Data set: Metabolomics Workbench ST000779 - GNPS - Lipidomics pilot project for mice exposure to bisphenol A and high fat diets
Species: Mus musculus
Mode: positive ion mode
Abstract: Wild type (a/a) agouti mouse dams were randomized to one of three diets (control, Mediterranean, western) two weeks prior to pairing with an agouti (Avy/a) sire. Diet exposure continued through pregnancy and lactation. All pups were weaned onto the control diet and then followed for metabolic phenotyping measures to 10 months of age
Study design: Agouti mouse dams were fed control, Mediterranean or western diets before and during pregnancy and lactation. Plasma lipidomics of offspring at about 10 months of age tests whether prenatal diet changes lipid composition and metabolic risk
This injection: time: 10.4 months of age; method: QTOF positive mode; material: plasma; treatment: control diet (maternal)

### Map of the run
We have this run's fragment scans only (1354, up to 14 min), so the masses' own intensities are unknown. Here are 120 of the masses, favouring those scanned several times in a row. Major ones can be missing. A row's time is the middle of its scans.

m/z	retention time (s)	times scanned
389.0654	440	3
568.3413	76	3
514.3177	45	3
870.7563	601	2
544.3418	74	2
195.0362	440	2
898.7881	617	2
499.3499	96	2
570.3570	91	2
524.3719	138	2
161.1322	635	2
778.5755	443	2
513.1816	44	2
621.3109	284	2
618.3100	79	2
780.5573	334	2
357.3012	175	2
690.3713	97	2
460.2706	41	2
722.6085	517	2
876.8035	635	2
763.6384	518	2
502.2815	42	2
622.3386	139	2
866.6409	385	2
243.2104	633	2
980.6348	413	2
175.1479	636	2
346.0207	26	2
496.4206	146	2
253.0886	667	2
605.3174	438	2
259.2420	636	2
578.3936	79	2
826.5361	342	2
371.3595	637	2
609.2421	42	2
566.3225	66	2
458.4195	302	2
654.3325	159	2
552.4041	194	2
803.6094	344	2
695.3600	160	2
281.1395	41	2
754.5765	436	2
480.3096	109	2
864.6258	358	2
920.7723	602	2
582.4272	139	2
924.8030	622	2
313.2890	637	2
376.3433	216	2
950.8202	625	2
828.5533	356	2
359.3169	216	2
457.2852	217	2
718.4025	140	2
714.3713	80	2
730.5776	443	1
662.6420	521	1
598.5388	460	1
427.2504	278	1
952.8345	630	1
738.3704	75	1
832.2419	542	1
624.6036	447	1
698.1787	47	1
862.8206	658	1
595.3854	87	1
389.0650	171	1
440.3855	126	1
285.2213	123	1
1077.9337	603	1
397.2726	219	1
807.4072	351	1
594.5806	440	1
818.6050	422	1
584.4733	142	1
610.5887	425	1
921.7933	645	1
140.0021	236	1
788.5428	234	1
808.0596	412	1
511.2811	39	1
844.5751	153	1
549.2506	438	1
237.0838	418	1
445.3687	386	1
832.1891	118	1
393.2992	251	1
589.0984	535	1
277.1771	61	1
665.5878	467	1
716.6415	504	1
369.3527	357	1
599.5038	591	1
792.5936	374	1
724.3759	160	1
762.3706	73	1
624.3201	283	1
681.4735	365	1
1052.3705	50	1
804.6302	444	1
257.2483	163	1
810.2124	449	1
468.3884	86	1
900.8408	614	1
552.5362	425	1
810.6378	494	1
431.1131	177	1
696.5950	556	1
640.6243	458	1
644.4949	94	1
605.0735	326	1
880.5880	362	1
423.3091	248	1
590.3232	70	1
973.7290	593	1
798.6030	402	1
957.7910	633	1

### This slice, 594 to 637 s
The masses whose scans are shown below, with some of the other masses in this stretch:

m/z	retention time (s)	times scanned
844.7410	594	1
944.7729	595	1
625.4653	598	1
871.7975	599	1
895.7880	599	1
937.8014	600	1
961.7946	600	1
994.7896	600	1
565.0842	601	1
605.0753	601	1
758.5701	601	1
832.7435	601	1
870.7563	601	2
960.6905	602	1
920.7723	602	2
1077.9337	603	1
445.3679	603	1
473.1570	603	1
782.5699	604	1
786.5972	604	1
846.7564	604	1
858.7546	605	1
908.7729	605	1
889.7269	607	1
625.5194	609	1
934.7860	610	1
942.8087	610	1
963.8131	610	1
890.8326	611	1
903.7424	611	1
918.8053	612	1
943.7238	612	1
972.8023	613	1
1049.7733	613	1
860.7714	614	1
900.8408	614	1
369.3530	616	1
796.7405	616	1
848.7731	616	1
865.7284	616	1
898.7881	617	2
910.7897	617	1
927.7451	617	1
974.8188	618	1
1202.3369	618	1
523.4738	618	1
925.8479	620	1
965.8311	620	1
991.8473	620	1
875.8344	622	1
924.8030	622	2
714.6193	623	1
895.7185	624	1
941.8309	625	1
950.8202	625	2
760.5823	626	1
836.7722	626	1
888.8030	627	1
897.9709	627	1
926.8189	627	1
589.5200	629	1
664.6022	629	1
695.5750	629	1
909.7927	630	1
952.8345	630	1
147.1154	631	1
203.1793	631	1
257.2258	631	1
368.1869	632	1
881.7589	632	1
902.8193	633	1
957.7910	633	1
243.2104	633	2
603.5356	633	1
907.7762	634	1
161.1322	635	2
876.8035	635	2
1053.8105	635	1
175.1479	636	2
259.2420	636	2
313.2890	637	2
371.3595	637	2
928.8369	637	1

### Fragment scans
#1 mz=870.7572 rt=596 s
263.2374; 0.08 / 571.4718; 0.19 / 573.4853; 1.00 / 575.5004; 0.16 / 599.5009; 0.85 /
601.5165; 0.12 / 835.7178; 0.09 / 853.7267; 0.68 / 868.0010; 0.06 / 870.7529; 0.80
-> Lipid: TG 52:5 (C55H96O6, [M+NH4]+).
Peaks: m/z 263.2374 C18H31O+ | m/z 571.4718 C37H63O4+ | m/z 835.7178 C55H95O5+ | m/z 853.7267 C55H97O6+ | m/z 870.7529 C55H100NO6+ precursor

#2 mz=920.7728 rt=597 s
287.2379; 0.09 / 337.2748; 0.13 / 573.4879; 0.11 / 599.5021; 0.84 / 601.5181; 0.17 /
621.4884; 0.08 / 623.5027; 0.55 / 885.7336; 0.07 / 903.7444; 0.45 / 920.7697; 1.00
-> triacylglycerol; TG 56:8; C59H98O6; [M+NH4]+.
Peaks: m/z 287.2379 C20H31O+ | m/z 337.2748 C21H37O3+ | m/z 573.4879 C37H65O4+ | m/z 601.5181 C39H69O4+ | m/z 621.4884 C41H65O4+ | m/z 623.5027 C41H67O4+ | m/z 885.7336 C59H97O5+ | m/z 903.7444 C59H99O6+ | m/z 920.7697 C59H102NO6+ precursor

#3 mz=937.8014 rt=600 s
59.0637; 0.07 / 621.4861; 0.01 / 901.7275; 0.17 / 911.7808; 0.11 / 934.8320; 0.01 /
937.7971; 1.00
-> Ion formula probably C59H105N2O6+. Another ion of the same compound would help confirm this.

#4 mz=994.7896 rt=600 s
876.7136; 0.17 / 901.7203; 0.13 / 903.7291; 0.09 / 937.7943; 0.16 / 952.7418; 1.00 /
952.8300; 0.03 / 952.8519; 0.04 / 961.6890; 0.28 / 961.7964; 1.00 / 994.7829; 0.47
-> Ion formula probably C65H104NO6+.
Peaks: m/z 876.7136 C56H94NO6+ | m/z 901.7203 C58H95NO6+• | m/z 937.7943 C63H103NO4+• | m/z 952.7418 C62H98NO6+ | m/z 994.7829 C65H104NO6+ precursor

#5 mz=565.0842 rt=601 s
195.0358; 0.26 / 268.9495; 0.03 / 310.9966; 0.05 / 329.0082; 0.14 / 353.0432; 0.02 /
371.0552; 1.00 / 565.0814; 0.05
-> Formula candidates: C16H27N2O16P2+, score 0.43.

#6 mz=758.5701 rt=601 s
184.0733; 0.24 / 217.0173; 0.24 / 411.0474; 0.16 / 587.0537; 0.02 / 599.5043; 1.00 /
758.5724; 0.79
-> C42H81NO8P+; most likely C42H80NO8P as [M+H]+. No structure assigned.
Peaks: m/z 184.0733 C5H15NO4P+ | m/z 599.5043 C39H67O4+ | m/z 758.5724 C42H81NO8P+ precursor

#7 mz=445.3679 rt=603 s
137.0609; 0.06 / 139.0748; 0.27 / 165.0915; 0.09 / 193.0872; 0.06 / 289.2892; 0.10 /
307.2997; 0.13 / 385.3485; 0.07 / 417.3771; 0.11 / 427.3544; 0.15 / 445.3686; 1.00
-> The ion is C29H49O3+. A better scan would help confirm this.

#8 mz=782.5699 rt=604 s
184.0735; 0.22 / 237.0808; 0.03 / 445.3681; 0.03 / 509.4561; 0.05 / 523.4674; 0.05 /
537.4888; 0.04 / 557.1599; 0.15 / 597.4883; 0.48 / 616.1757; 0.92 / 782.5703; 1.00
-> Ion formula probably C44H81NO8P+.

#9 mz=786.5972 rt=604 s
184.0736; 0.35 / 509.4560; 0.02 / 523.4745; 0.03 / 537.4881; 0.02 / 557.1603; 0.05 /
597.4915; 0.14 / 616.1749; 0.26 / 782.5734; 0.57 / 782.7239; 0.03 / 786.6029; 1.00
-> Ion formula probably C44H85NO8P+.

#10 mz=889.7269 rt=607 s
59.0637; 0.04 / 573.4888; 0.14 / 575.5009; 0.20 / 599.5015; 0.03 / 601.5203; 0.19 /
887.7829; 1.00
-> Ion formula probably C56H98NaO6+.

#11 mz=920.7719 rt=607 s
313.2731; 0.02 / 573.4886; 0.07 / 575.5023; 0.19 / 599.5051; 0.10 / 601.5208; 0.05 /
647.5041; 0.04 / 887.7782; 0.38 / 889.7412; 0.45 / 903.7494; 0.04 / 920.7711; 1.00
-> The ion is C59H102NO6+.

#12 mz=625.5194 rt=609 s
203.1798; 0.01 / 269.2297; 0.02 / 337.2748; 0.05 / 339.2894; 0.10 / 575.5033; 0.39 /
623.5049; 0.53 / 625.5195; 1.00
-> Reads as inorganic or metal-containing ion.

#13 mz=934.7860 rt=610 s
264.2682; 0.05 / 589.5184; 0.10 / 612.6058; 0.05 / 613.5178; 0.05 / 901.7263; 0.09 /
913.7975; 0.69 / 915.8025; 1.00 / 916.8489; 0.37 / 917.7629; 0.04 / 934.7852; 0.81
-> The ion is C60H104NO6+. Much of the strong signal is not assigned to this ion.

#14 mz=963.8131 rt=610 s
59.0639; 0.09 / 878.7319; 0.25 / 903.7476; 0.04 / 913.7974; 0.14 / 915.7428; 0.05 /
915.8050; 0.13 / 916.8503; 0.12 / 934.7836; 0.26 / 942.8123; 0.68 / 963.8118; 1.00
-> The ion is C61H107N2O6+. Another ion of the same compound would help confirm this.

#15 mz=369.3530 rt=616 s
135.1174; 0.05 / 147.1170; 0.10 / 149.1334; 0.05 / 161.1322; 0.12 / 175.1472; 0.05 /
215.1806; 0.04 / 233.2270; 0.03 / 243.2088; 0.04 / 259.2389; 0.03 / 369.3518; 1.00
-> Tentatively Cholesterol, CC(C)CCCC(C)C1CCC2C3CC=C4CC(O)CCC4(C)C3CCC12C or a related isomer (C27H46O, [M+H-H2O]+).
Candidates for C27H46O [M+H-H2O]+, with the chance of each: Cholesterol, CC(C)CCCC(C)C1CCC2C3CC=C4CC(O)CCC4(C)C3CCC12C 0.33 | none of these 0.67
Peaks: m/z 135.1174 C10H15+ | m/z 147.1170 C11H15+ | m/z 149.1334 C11H17+ | m/z 161.1322 C12H17+ | m/z 215.1806 C16H23+ | m/z 233.2270 C17H29+ | m/z 369.3518 C27H45+ precursor

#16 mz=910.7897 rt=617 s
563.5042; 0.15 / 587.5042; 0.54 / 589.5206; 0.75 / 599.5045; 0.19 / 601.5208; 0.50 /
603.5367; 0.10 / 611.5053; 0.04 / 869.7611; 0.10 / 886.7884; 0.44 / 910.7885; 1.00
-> Ion formula probably C58H104NO6+.
Peaks: m/z 563.5042 C36H67O4+ | m/z 587.5042 C38H67O4+ | m/z 589.5206 C38H69O4+ | m/z 599.5045 C39H67O4+ | m/z 601.5208 C39H69O4+ | m/z 603.5367 C39H71O4+ | m/z 611.5053 C40H67O4+ | m/z 869.7611 C56H101O6+ | m/z 910.7885 C58H104NO6+ precursor

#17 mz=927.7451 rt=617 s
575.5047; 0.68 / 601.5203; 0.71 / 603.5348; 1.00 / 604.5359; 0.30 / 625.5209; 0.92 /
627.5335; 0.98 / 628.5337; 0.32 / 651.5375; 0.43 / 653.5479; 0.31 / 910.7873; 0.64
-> Ion formula probably C61H99O6+.
Peaks: m/z 575.5047 C37H67O4+ | m/z 601.5203 C39H69O4+ | m/z 603.5348 C39H71O4+ | m/z 625.5209 C41H69O4+ | m/z 627.5335 C41H71O4+ | m/z 651.5375 C43H71O4+

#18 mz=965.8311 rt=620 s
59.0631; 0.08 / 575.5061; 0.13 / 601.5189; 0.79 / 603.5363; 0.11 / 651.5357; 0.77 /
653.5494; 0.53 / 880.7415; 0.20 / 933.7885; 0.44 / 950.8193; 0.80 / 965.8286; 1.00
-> The ion is C61H109N2O6+. Another ion of the same compound would help confirm this.
Peaks: m/z 575.5061 C37H67O4+ | m/z 880.7415 C56H98NO6+ | m/z 965.8286 C61H109N2O6+ precursor

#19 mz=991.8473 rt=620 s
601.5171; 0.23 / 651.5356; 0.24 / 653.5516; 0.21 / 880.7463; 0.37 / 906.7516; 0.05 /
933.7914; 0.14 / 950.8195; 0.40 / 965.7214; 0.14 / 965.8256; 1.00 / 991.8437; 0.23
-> Ion formula probably C63H111N2O6+. Another ion of the same compound would help confirm this.
Peaks: m/z 601.5171 C34H69N2O6+ | m/z 880.7463 C56H98NO6+ | m/z 933.7914 C61H105O6+ | m/z 950.8195 C61H108NO6+ | m/z 991.8437 C63H111N2O6+ precursor

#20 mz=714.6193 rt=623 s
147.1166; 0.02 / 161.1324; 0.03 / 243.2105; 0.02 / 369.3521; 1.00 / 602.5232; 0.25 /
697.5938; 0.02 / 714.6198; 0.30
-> Fragments are those of a cholesteryl ester. Mass fits CE 22:6, C49H76O2, as [M+NH4]+. Double-bond position and branching are not determined.
Peaks: m/z 369.3521 C27H45+ | m/z 714.6198 C49H80NO2+ precursor

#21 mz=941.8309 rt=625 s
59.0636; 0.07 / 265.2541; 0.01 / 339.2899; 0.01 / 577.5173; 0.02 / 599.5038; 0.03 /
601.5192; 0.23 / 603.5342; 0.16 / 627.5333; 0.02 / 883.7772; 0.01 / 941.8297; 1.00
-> Ion formula probably C59H109N2O6+. Another ion of the same compound would help confirm this.
Peaks: m/z 265.2541 C18H33O+ | m/z 339.2899 C21H39O3+ | m/z 577.5173 C32H69N2O6+ | m/z 883.7772 C57H103O6+ | m/z 941.8297 C59H109N2O6+ precursor

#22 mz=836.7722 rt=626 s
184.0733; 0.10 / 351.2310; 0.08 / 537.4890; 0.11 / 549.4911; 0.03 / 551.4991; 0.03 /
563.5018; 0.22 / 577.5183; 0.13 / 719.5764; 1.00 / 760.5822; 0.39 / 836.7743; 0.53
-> Lipid: TG 49:1 (C52H98O6, [M+NH4]+).
Peaks: m/z 537.4890 C34H65O4+ | m/z 577.5183 C37H69O4+ | m/z 836.7743 C52H102NO6+ precursor

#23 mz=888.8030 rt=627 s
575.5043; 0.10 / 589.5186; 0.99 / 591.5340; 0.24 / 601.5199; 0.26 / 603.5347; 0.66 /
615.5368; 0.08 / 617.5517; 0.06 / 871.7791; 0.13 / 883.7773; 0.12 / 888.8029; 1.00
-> Level 3: TG 53:3 | C56H102O6 | [M+NH4]+. Only the total of carbons and double bonds is known.
Peaks: m/z 575.5043 C37H67O4+ | m/z 589.5186 C38H69O4+ | m/z 591.5340 C38H71O4+ | m/z 601.5199 C39H69O4+ | m/z 603.5347 C39H71O4+ | m/z 615.5368 C40H71O4+ | m/z 617.5517 C40H73O4+ | m/z 871.7791 C56H103O6+ | m/z 888.8029 C56H106NO6+ precursor

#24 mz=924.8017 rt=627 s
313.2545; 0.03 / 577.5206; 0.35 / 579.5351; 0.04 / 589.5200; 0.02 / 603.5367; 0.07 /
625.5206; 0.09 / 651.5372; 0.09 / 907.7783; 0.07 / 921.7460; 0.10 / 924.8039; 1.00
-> Level 3: TG 56:6 | C59H102O6 | [M+NH4]+.
Peaks: m/z 313.2545 C22H33O+ | m/z 577.5206 C37H69O4+ | m/z 579.5351 C37H71O4+ | m/z 589.5200 C38H69O4+ | m/z 603.5367 C39H71O4+ | m/z 625.5206 C41H69O4+ | m/z 651.5372 C43H71O4+ | m/z 907.7783 C59H103O6+ | m/z 924.8039 C59H106NO6+ precursor

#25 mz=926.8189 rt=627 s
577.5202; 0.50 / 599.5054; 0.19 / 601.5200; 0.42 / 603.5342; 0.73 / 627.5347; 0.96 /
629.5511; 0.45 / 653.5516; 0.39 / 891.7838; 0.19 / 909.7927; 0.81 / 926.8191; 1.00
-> Lipid: TG 56:5 (C59H104O6, [M+NH4]+).
Peaks: m/z 577.5202 C37H69O4+ | m/z 599.5054 C39H67O4+ | m/z 601.5200 C39H69O4+ | m/z 603.5342 C39H71O4+ | m/z 627.5347 C41H71O4+ | m/z 629.5511 C41H73O4+ | m/z 653.5516 C43H73O4+ | m/z 891.7838 C59H103O5+ | m/z 909.7927 C59H105O6+ | m/z 926.8191 C59H108NO6+ precursor

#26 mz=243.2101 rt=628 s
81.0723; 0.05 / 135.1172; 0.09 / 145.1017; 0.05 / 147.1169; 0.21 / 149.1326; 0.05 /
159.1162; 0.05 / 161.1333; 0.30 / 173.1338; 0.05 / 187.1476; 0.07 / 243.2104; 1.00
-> The ion is C18H27+.
Peaks: m/z 135.1172 C10H15+ | m/z 145.1017 C11H13+ | m/z 147.1169 C11H15+ | m/z 149.1326 C11H17+ | m/z 161.1333 C12H17+ | m/z 173.1338 C13H17+ | m/z 243.2104 C18H27+ precursor

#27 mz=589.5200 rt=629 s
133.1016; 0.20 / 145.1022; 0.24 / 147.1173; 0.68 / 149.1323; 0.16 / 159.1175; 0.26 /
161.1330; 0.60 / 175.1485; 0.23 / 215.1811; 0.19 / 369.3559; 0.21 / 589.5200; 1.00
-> Ion formula probably C38H69O4+.
Peaks: m/z 133.1016 C10H13+ | m/z 145.1022 C11H13+ | m/z 147.1173 C11H15+ | m/z 149.1323 C11H17+ | m/z 159.1175 C12H15+ | m/z 161.1330 C12H17+ | m/z 175.1485 C13H19+ | m/z 215.1811 C16H23+ | m/z 589.5200 C38H69O4+ precursor

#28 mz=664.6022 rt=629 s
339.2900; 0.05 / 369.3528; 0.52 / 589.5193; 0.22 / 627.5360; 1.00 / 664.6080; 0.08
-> CE 18:3, C45H74O2, [M+NH4]+; cholesteryl ester by its class-specific fragments. The chain is known only by its carbons and double bonds.
Peaks: m/z 369.3528 C27H45+ | m/z 664.6080 C45H78NO2+ precursor

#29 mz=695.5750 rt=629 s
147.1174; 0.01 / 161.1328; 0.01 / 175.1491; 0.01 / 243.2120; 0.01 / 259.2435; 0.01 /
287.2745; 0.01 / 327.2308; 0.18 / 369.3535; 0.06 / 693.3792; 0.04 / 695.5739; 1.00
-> Likely the lipid CE 20:4 (C47H76O2, [M+Na]+).
Peaks: m/z 147.1174 C11H15+ | m/z 161.1328 C12H17+ | m/z 327.2308 C20H32NaO2+ | m/z 369.3535 C27H45+ | m/z 695.5739 C47H76NaO2+ precursor

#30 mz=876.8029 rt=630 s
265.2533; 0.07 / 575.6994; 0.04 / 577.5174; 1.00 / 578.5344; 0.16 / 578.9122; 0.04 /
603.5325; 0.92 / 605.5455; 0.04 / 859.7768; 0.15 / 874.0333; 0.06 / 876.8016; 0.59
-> triacylglycerol; TG 52:2; C55H102O6; [M+NH4]+. Only the total of carbons and double bonds is known.
Peaks: m/z 265.2533 C18H33O+ | m/z 859.7768 C55H103O6+ | m/z 876.8016 C55H106NO6+ precursor

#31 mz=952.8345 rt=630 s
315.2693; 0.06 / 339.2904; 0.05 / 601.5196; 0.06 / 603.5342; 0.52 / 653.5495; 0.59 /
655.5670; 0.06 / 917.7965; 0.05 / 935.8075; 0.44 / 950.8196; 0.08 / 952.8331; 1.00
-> [M+NH4]+ of TG 58:6, C61H106O6 (rule-based lipid annotation).
Peaks: m/z 315.2693 C22H35O+ | m/z 339.2904 C21H39O3+ | m/z 601.5196 C39H69O4+ | m/z 603.5342 C39H71O4+ | m/z 653.5495 C43H73O4+ | m/z 655.5670 C43H75O4+ | m/z 917.7965 C61H105O5+ | m/z 935.8075 C61H107O6+ | m/z 952.8331 C61H110NO6+ precursor

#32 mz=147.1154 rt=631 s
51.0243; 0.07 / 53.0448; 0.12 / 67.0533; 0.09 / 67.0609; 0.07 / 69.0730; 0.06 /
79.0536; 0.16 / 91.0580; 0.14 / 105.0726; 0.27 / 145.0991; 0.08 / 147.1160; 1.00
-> Losses from the precursor: C5H8 to 79.0536.

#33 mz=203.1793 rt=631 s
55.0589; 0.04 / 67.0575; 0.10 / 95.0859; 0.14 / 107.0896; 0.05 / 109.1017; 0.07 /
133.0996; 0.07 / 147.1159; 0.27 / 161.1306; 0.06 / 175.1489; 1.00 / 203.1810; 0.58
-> Ion formula probably C15H23+. A better scan would help confirm this.
Peaks: m/z 95.0859 C7H11+ | m/z 109.1017 C8H13+ | m/z 175.1489 C13H19+ | m/z 203.1810 C15H23+ precursor

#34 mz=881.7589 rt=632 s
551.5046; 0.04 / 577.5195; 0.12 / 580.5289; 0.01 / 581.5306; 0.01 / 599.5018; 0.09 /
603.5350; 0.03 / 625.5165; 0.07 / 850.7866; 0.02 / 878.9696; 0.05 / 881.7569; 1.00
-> Comes out with scan 30, and together they fit one molecule, C55H102O6, as [M+NH4]+ there and [M+Na]+ here. The ion is then C55H102NaO6+.
Peaks: m/z 599.5018 C37H68NaO4+ | m/z 625.5165 C39H70NaO4+ | m/z 881.7569 C55H102NaO6+ precursor

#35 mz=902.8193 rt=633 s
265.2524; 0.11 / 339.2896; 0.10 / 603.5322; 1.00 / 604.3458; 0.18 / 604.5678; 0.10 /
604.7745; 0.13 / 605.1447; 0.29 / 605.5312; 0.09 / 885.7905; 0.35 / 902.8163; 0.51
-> Level 3: TG 54:3 | C57H104O6 | [M+NH4]+. Sum composition; the individual chains are not resolved.
Peaks: m/z 265.2524 C18H33O+ | m/z 339.2896 C21H39O3+ | m/z 604.5678 C39H74NO3+ | m/z 885.7905 C57H105O6+ | m/z 902.8163 C57H108NO6+ precursor

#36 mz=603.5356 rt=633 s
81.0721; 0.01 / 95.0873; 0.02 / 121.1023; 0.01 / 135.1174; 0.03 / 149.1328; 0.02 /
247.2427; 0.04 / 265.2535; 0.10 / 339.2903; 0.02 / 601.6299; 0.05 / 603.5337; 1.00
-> The ion is C39H71O4+.
Peaks: m/z 121.1023 C9H13+ | m/z 135.1174 C10H15+ | m/z 149.1328 C11H17+ | m/z 247.2427 C18H31+ | m/z 265.2535 C18H33O+ | m/z 339.2903 C21H39O3+ | m/z 603.5337 C39H71O4+ precursor

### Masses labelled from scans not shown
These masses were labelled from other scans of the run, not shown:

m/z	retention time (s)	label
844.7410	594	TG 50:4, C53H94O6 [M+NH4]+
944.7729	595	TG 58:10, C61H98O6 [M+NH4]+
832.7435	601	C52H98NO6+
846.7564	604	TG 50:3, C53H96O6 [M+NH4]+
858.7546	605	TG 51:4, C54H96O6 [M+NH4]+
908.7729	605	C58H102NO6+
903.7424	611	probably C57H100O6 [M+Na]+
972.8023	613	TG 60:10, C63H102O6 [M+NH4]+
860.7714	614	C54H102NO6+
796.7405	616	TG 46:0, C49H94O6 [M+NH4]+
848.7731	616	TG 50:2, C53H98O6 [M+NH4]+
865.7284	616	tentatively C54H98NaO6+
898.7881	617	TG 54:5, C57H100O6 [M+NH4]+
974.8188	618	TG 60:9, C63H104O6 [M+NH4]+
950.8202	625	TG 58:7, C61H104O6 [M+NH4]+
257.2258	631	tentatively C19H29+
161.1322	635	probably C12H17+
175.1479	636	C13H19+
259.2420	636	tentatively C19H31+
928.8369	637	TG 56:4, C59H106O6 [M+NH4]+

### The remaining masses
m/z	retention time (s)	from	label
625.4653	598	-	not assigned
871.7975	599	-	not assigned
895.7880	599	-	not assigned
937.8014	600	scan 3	tentatively C59H105N2O6+
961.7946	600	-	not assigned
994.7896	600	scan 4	tentatively C65H104NO6+
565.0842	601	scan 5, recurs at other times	not assigned (perhaps background, or a peak's tail)
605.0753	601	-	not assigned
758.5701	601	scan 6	probably C42H80NO8P [M+H]+
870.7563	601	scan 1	TG 52:5, C55H96O6 [M+NH4]+
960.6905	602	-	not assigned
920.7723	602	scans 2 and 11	TG 56:8, C59H98O6 [M+NH4]+
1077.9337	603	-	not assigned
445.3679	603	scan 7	probably C29H49O3+
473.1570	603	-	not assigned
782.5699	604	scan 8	tentatively C44H81NO8P+
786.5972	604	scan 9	tentatively C44H85NO8P+
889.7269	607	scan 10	tentatively C56H98NaO6+
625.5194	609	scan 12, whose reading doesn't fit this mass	not assigned
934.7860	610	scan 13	probably C60H104NO6+ (the spectrum may be mixed)
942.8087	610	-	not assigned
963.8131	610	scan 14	probably C61H107N2O6+
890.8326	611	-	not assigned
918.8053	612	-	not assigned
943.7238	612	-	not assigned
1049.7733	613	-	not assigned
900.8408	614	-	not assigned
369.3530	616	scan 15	tentatively Cholesterol or an isomer, C27H46O [M+H-H2O]+
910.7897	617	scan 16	tentatively C58H104NO6+
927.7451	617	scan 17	tentatively C61H99O6+
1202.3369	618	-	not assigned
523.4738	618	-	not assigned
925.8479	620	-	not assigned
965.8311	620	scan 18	probably C61H109N2O6+
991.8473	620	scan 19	tentatively C63H111N2O6+
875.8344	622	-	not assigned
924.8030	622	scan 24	TG 56:6, C59H102O6 [M+NH4]+
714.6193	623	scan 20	CE 22:6, C49H76O2 [M+NH4]+
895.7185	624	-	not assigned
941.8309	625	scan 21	tentatively C59H109N2O6+
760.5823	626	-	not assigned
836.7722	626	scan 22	TG 49:1, C52H98O6 [M+NH4]+
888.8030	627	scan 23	TG 53:3, C56H102O6 [M+NH4]+
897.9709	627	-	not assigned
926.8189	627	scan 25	TG 56:5, C59H104O6 [M+NH4]+
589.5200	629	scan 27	tentatively C38H69O4+
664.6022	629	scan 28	CE 18:3, C45H74O2 [M+NH4]+
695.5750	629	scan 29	likely CE 20:4, C47H76O2 [M+Na]+
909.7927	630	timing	probably [M+H]+ of the molecule that gives 926.8189 (TG 56:5)
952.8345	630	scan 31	TG 58:6, C61H106O6 [M+NH4]+
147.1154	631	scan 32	not assigned
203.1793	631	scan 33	tentatively C15H23+
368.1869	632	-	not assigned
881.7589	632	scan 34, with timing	probably [M+Na]+ of the molecule that gives 876.8035 (TG 52:2)
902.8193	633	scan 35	TG 54:3, C57H104O6 [M+NH4]+
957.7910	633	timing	probably [M+Na]+ of the molecule that gives 952.8345 (TG 58:6)
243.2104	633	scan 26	C18H27+
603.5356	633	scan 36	C39H71O4+
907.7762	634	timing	probably [M+Na]+ of the molecule that gives 902.8193 (TG 54:3)
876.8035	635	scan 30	TG 52:2, C55H102O6 [M+NH4]+
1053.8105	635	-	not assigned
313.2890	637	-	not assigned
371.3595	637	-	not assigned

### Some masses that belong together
- At 627 s, 2 masses probably come from one molecule, TG 56:5 (C59H104O6): 926.8189 [M+NH4]+ and 909.7927 [M+H]+.
- At 630 s, 2 masses probably come from one molecule, TG 58:6 (C61H106O6): 952.8345 [M+NH4]+ and 957.7910 [M+Na]+.
- At 633 s, 2 masses probably come from one molecule, TG 54:3 (C57H104O6): 902.8193 [M+NH4]+ and 907.7762 [M+Na]+.
- At 635 s, 2 masses probably come from one molecule, TG 52:2 (C55H102O6): 876.8035 [M+NH4]+ and 881.7589 [M+Na]+.